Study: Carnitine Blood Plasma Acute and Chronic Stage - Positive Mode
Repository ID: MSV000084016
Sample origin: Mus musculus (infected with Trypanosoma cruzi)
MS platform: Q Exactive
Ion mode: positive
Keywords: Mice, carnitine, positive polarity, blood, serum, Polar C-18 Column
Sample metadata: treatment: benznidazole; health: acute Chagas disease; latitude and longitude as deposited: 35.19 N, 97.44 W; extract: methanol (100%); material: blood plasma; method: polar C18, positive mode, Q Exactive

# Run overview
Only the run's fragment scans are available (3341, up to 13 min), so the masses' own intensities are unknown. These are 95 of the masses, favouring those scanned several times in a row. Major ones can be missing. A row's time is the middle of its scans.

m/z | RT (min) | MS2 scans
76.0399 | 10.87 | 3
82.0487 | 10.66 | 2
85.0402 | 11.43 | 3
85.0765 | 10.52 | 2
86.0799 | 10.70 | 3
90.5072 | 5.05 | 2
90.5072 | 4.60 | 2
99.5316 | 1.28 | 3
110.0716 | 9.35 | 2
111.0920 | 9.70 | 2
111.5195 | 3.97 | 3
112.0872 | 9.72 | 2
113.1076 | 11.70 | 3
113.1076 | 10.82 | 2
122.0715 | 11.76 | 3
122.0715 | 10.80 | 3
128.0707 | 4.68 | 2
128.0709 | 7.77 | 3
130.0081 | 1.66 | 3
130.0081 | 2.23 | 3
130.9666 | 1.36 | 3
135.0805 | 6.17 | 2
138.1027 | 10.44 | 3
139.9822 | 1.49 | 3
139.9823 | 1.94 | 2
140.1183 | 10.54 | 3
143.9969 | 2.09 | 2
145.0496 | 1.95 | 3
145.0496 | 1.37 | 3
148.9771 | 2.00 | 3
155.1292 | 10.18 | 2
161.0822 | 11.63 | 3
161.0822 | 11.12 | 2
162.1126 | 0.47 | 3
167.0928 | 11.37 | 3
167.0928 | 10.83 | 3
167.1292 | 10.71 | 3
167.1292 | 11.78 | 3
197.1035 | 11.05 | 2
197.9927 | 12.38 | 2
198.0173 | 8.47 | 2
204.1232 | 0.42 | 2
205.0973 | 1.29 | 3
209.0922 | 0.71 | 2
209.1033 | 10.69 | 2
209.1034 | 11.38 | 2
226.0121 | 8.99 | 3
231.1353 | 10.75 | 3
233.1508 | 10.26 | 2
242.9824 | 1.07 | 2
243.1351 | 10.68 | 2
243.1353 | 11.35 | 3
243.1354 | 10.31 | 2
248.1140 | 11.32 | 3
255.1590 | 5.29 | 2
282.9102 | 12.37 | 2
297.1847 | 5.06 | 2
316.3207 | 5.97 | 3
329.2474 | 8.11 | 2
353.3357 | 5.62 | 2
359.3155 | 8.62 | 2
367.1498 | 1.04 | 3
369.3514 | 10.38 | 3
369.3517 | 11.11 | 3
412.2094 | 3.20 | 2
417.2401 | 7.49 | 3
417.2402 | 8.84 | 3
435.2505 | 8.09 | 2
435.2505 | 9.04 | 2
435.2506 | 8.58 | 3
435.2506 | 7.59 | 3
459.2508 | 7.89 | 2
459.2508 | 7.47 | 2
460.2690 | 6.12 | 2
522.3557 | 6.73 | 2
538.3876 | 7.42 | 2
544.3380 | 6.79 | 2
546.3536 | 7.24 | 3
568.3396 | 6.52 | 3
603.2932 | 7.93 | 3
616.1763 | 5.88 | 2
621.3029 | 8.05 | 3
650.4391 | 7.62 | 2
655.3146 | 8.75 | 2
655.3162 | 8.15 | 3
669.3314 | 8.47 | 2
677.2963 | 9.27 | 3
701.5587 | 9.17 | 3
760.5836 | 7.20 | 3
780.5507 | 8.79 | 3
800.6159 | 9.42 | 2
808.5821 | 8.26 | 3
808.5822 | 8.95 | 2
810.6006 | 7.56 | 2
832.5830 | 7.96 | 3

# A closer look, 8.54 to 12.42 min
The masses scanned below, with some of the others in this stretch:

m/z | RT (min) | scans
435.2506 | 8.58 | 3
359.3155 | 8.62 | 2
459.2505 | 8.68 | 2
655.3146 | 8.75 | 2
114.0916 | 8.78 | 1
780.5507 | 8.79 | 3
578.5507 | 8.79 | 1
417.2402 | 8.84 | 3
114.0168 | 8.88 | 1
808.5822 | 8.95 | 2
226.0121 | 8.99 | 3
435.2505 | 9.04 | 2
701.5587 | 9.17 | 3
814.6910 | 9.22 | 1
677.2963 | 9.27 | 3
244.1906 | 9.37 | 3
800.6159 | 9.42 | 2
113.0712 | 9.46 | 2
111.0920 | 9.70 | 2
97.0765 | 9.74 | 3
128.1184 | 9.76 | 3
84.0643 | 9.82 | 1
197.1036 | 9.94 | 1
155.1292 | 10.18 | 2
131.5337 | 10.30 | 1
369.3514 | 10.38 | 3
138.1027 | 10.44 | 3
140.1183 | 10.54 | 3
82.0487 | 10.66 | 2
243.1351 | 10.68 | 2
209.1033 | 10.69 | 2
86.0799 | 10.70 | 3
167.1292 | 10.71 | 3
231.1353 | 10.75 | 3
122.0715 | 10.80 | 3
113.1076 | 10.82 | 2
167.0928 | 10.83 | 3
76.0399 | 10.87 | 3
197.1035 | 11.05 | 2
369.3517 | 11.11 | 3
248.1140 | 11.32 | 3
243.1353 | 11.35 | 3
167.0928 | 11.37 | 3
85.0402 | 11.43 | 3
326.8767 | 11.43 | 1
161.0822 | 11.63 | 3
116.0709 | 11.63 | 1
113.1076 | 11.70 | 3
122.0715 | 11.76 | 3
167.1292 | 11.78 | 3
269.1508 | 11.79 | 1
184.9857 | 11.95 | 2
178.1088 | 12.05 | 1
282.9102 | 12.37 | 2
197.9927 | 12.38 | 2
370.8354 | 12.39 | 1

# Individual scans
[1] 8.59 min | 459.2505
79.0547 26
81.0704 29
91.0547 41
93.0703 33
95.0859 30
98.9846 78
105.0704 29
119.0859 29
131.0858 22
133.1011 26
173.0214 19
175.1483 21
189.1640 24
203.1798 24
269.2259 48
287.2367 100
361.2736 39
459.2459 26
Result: Tentatively the lipid LPA 20:4 (C23H39O7P, [M+H]+). (p = 0.65).
Fragment ions: 79.0547 C6H7+; 81.0704 C6H9+; 91.0547 C7H7+; 93.0703 C7H9+; 95.0859 C7H11+; 98.9846 H4O4P+; 105.0704 C8H9+; 119.0859 C9H11+; 131.0858 C10H11+; 133.1011 C10H13+; 173.0214 C3H10O6P+; 175.1483 C13H19+; 189.1640 C14H21+; 203.1798 C15H23+; 287.2367 C20H31O+ (loss of C3H9O6P); 361.2736 C23H37O3+ (loss of H3PO4)

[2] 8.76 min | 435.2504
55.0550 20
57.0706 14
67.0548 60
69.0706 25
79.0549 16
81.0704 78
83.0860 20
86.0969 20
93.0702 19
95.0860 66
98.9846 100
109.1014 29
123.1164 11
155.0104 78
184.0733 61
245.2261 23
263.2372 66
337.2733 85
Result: Low-mass fragments fit 109.1014 C8H13+, 95.0860 C7H11+, 93.0702 C7H9+, 86.0969 C5H12N+, 83.0860 C6H11+, 81.0704 C6H9+, 79.0549 C6H7+, 69.0706 C5H9+, 67.0548 C5H7+, 57.0706 C4H9+, 55.0550 C4H7+. Formula: undetermined. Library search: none.

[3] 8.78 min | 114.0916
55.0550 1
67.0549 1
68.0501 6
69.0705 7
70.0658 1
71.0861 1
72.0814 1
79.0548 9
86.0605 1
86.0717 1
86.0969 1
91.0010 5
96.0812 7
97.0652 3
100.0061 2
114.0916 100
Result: The ion is C6H12NO+. A better scan would help confirm this. (p = 0.98).
Fragment ions: 55.0550 C4H7+ (loss of C2H5NO); 67.0549 C5H7+ (loss of CH5NO); 68.0501 C4H6N+ (loss of C2H6O); 69.0705 C5H9+ (loss of CH3NO); 70.0658 C4H8N+ (loss of C2H4O); 71.0861 C5H11+ (loss of HNCO); 72.0814 C4H10N+ (loss of C2H2O); 79.0548 C6H7+ (loss of H2O + NH3); 86.0605 C4H8NO+ (loss of C2H4); 86.0969 C5H12N+ (loss of CO); 96.0812 C6H10N+ (loss of H2O); 97.0652 C6H9O+ (loss of NH3); 114.0916 C6H12NO+ precursor

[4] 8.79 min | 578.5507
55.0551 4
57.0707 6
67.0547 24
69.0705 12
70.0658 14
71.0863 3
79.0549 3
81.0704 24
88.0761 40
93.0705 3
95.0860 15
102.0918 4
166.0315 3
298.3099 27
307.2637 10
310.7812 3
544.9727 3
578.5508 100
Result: Ion C37H72NO3+, likely [M]+ of C37H72NO3; structure open. (p = 0.77).
Chance of each structure for C37H72NO3 [M]+: CCCCCC=CCC=CCCCCCCCC(=O)OCC[N+](C)(CCO)CCCCCCCCCCCCCC (in silico) 15%; something else 85%
Fragment ions: 55.0551 C4H7+; 57.0707 C4H9+; 67.0547 C5H7+; 69.0705 C5H9+; 70.0658 C4H8N+; 71.0863 C5H11+; 79.0549 C6H7+; 81.0704 C6H9+; 88.0761 C4H10NO+; 93.0705 C7H9+; 95.0860 C7H11+; 102.0918 C5H12NO+; 307.2637 C20H35O2+; 578.5508 C37H72NO3+ precursor

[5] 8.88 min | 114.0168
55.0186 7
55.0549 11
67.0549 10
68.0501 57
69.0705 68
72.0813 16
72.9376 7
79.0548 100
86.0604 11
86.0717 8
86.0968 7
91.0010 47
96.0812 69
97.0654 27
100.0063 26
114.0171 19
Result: Formula: undetermined. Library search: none.

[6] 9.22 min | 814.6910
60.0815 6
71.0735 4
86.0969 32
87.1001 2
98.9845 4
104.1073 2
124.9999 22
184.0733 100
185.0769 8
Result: [M+H]+ of SM 42:2;O2, C47H93N2O6P. The selected precursor is its M+1 isotope peak. (p = 0.93)

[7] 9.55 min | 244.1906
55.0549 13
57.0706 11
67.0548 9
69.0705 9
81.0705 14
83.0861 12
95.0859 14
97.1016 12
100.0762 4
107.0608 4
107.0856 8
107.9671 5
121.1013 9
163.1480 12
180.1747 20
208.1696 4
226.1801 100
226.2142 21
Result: Ion C13H26NO3+, likely [M+H]+ of C13H25NO3; structure open. (p = 0.96). Class: Fatty Acyls.
Chance of each structure for C13H25NO3 [M+H]+: 13-amino-13-oxotridecanoic acid, NC(=O)CCCCCCCCCCCC(=O)O (in silico) 21%; something else 79%
Fragment ions: 55.0549 C4H7+ (loss of C9H19NO3); 57.0706 C4H9+ (loss of C9H17NO3); 67.0548 C5H7+ (loss of C8H19NO3); 69.0705 C5H9+ (loss of C8H17NO3); 81.0705 C6H9+ (loss of C7H17NO3); 83.0861 C6H11+ (loss of C7H15NO3); 95.0859 C7H11+ (loss of C6H15NO3); 97.1016 C7H13+ (loss of C6H13NO3); 100.0762 C5H10NO+ (loss of C8H16O2); 107.0856 C8H11+; 121.1013 C9H13+; 163.1480 C12H19+; 180.1747 C12H22N+ (loss of CH2O2 + H2O); 226.1801 C13H24NO2+ (loss of H2O)

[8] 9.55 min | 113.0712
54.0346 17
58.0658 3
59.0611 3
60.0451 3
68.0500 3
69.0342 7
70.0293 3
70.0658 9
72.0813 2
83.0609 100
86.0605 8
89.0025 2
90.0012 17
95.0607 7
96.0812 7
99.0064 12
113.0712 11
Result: The ion is C5H9N2O+. (p = 1.00).
Chance of each structure for C5H8N2O [M+H]+: 2H-pyrimidin-1-ylmethanol, OCN1C=CC=NC1 24%; N#CCCN1COC1 (in silico) 3%; something else 73%
Fragment ions: 54.0346 C3H4N+ (loss of C2H5NO); 69.0342 C4H5O+ (loss of CH4N2); 70.0658 C4H8N+ (loss of HNCO); 83.0609 C4H7N2+ (loss of CH2O); 86.0605 C4H8NO+ (loss of HCN); 95.0607 C5H7N2+ (loss of H2O); 113.0712 C5H9N2O+ precursor

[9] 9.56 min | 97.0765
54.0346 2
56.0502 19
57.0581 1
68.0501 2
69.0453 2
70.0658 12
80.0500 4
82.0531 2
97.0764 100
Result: The ion is C5H9N2+. (p = 1.00).
Fragment ions: 54.0346 C3H4N+ (loss of C2H5N); 56.0502 C3H6N+ (loss of C2H3N); 68.0501 C4H6N+ (loss of CH3N); 69.0453 C3H5N2+ (loss of C2H4); 70.0658 C4H8N+ (loss of HCN); 80.0500 C5H6N+ (loss of NH3); 97.0764 C5H9N2+ precursor

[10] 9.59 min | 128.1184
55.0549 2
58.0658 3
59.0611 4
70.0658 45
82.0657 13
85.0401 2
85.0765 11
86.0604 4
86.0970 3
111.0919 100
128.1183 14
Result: Ion C6H14N3+, likely [M+H]+ of C6H13N3; structure open. (p = 0.91).
Chance of each structure for C6H13N3 [M+H]+: 2-(2-methyl-4,5-dihydroimidazol-1-yl)ethanamine, CC1=NCCN1CCN 23%; (2-methyl-1,4,5,6-tetrahydropyrimidin-6-yl)methanamine, CC1=NCCC(CN)N1 6%; 2,6-dimethyl-1,4,5,6-tetrahydropyrimidin-4-amine, CC1=NC(N)CC(C)N1 4%; something else 67%
Fragment ions: 70.0658 C4H8N+ (loss of C2H6N2); 82.0657 C5H8N+ (loss of CH6N2); 85.0765 C4H9N2+ (loss of C2H5N); 111.0919 C6H11N2+ (loss of NH3); 128.1183 C6H14N3+ precursor

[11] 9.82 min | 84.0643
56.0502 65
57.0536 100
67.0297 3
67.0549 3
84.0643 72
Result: Losses from the precursor: HCN to 57.0536. Formula: undetermined. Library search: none.

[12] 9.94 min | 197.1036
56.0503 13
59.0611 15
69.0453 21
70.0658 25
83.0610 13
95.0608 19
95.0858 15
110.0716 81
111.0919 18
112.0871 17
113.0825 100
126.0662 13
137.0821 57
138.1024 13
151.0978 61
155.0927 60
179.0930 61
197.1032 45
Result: Ion formula probably C8H13N4O2+. (p = 0.77).
Fragment ions: 56.0503 C3H6N+ (loss of C5H7N3O2); 59.0611 C2H7N2+ (loss of C6H6N2O2); 69.0453 C3H5N2+ (loss of C5H8N2O2); 70.0658 C4H8N+ (loss of C4H5N3O2); 83.0610 C4H7N2+ (loss of C4H6N2O2); 95.0608 C5H7N2+ (loss of C3H6N2O2); 110.0716 C5H8N3+ (loss of C3H5NO2); 111.0919 C6H11N2+ (loss of C2H2N2O2); 112.0871 C5H10N3+ (loss of C3H3NO2); 113.0825 C4H9N4+ (loss of C4H4O2); 126.0662 C5H8N3O+ (loss of C3H5NO); 137.0821 C6H9N4+ (loss of C2H4O2); 138.1024 C7H12N3+ (loss of CHNO2); 151.0978 C7H11N4+ (loss of CH2O2); 155.0927 C6H11N4O+ (loss of C2H2O); 179.0930 C8H11N4O+ (loss of H2O); 197.1032 C8H13N4O2+ precursor

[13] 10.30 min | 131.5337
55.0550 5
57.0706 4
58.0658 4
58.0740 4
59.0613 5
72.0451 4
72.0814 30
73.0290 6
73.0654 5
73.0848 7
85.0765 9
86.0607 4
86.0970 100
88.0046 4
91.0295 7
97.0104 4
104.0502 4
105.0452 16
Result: Formula: undetermined. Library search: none.

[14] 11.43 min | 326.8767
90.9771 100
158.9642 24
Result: Likely salt cluster ion: C2H6O6Cl2Na4K+. (p = 0.97)

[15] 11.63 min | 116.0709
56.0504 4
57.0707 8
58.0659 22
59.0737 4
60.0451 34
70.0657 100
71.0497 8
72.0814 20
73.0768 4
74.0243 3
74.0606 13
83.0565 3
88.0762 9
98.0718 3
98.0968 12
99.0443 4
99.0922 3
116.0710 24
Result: [M+H]+ of C5H9NO2, probably Proline, O=C(O)C1CCCN1. (p = 0.77).
Chance of each structure for C5H9NO2 [M+H]+: Proline, O=C(O)C1CCCN1 77%; something else 23%
Fragment ions: 57.0707 C4H9+ (loss of CHNO2); 58.0659 C3H8N+ (loss of C2H2O2); 60.0451 C2H6NO+ (loss of C3H4O); 70.0657 C4H8N+ pyrrolinium (proline/pyrrolidine immonium); 71.0497 C4H7O+ (loss of CH3NO); 72.0814 C4H10N+ (loss of CO2); 74.0606 C3H8NO+ (loss of C2H2O); 88.0762 C4H10NO+ (loss of CO); 116.0710 C5H10NO2+ precursor

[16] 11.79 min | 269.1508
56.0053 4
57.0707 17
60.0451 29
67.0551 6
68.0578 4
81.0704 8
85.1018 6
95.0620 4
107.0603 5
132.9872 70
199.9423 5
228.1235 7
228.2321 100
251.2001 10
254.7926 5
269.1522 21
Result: Low-mass fragments fit 85.1018 C6H13+, 81.0704 C6H9+, 67.0551 C5H7+, 60.0451 C2H6NO+, 57.0707 C4H9+. Formula: undetermined. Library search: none.

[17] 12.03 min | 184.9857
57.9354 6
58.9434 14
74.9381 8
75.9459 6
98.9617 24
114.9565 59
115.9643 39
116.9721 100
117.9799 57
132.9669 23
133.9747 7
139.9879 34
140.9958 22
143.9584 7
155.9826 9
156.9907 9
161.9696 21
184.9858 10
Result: Reads as inorganic or metal-containing ion. (p = 0.80)

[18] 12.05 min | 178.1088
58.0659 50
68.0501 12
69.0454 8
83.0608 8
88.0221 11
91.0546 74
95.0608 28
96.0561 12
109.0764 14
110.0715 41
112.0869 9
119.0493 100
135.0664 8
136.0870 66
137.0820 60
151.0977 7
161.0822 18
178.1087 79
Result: The ion is C8H12N5+. (p = 1.00).
Fragment ions: 58.0659 C3H8N+ (loss of C5H4N4); 68.0501 C4H6N+ (loss of C4H6N4); 69.0454 C3H5N2+ (loss of C5H7N3); 83.0608 C4H7N2+ (loss of C4H5N3); 95.0608 C5H7N2+ (loss of C3H5N3); 96.0561 C4H6N3+ (loss of C4H6N2); 109.0764 C6H9N2+ (loss of C2H3N3); 110.0715 C5H8N3+ (loss of C3H4N2); 112.0869 C5H10N3+ (loss of C3H2N2); 135.0664 C6H7N4+ (loss of C2H5N); 136.0870 C7H10N3+ (loss of CH2N2); 137.0820 C6H9N4+ (loss of C2H3N); 151.0977 C7H11N4+ (loss of HCN); 161.0822 C8H9N4+ (loss of NH3); 178.1087 C8H12N5+ precursor

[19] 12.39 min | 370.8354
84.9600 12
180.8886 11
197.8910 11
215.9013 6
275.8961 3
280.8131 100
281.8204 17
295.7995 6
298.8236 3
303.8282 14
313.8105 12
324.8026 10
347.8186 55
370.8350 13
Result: Reads as inorganic or metal-containing ion. (p = 0.80)

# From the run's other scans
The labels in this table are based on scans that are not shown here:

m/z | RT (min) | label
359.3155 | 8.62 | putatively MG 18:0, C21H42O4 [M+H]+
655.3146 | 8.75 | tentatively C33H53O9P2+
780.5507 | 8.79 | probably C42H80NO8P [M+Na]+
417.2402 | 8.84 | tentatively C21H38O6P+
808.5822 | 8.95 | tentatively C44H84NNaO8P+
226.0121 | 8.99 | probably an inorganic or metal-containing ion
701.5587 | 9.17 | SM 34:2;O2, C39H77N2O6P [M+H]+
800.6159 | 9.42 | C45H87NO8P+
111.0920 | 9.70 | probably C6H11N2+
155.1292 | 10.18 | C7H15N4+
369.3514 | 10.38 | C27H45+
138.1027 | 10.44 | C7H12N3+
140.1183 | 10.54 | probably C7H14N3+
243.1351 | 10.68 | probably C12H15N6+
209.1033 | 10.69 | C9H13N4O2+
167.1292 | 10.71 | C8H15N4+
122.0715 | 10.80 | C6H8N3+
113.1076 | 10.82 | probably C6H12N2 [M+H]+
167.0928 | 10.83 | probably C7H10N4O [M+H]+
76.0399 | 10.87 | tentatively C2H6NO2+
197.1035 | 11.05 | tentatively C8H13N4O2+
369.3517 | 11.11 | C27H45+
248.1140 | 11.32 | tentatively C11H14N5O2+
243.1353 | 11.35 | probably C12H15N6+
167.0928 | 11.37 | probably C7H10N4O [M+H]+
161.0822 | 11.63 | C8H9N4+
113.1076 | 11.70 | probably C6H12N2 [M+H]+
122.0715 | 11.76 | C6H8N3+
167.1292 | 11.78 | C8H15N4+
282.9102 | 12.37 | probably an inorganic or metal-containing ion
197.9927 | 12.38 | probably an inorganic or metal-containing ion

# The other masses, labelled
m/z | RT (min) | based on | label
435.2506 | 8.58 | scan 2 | unknown
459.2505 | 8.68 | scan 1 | tentatively LPA 20:4, C23H39O7P [M+H]+
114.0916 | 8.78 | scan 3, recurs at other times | probably C6H12NO+ (perhaps background, or a peak's tail)
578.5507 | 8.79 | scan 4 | probably C37H72NO3 [M]+
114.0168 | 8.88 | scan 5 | unknown
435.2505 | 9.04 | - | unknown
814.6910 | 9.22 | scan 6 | perhaps an isotope peak of C47H94N2O6P+
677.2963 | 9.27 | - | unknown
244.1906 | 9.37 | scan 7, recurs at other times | probably C13H25NO3 [M+H]+ (perhaps background, or a peak's tail)
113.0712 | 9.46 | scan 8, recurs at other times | C5H9N2O+ (perhaps background, or a peak's tail)
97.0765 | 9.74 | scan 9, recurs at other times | C5H9N2+ (perhaps background, or a peak's tail)
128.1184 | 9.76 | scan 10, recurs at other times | probably C6H13N3 [M+H]+ (perhaps background, or a peak's tail)
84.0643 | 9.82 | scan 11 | unknown
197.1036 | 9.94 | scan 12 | tentatively C8H13N4O2+
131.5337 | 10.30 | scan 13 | unknown
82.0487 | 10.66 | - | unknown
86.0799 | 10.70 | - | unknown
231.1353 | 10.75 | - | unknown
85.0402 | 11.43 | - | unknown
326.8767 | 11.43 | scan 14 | probably a salt cluster ion
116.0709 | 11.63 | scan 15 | likely Proline, C5H9NO2 [M+H]+
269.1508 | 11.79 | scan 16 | unknown
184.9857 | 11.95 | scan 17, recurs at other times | probably an inorganic or metal-containing ion (perhaps background, or a peak's tail)
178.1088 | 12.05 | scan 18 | C8H12N5+
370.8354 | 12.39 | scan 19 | probably an inorganic or metal-containing ion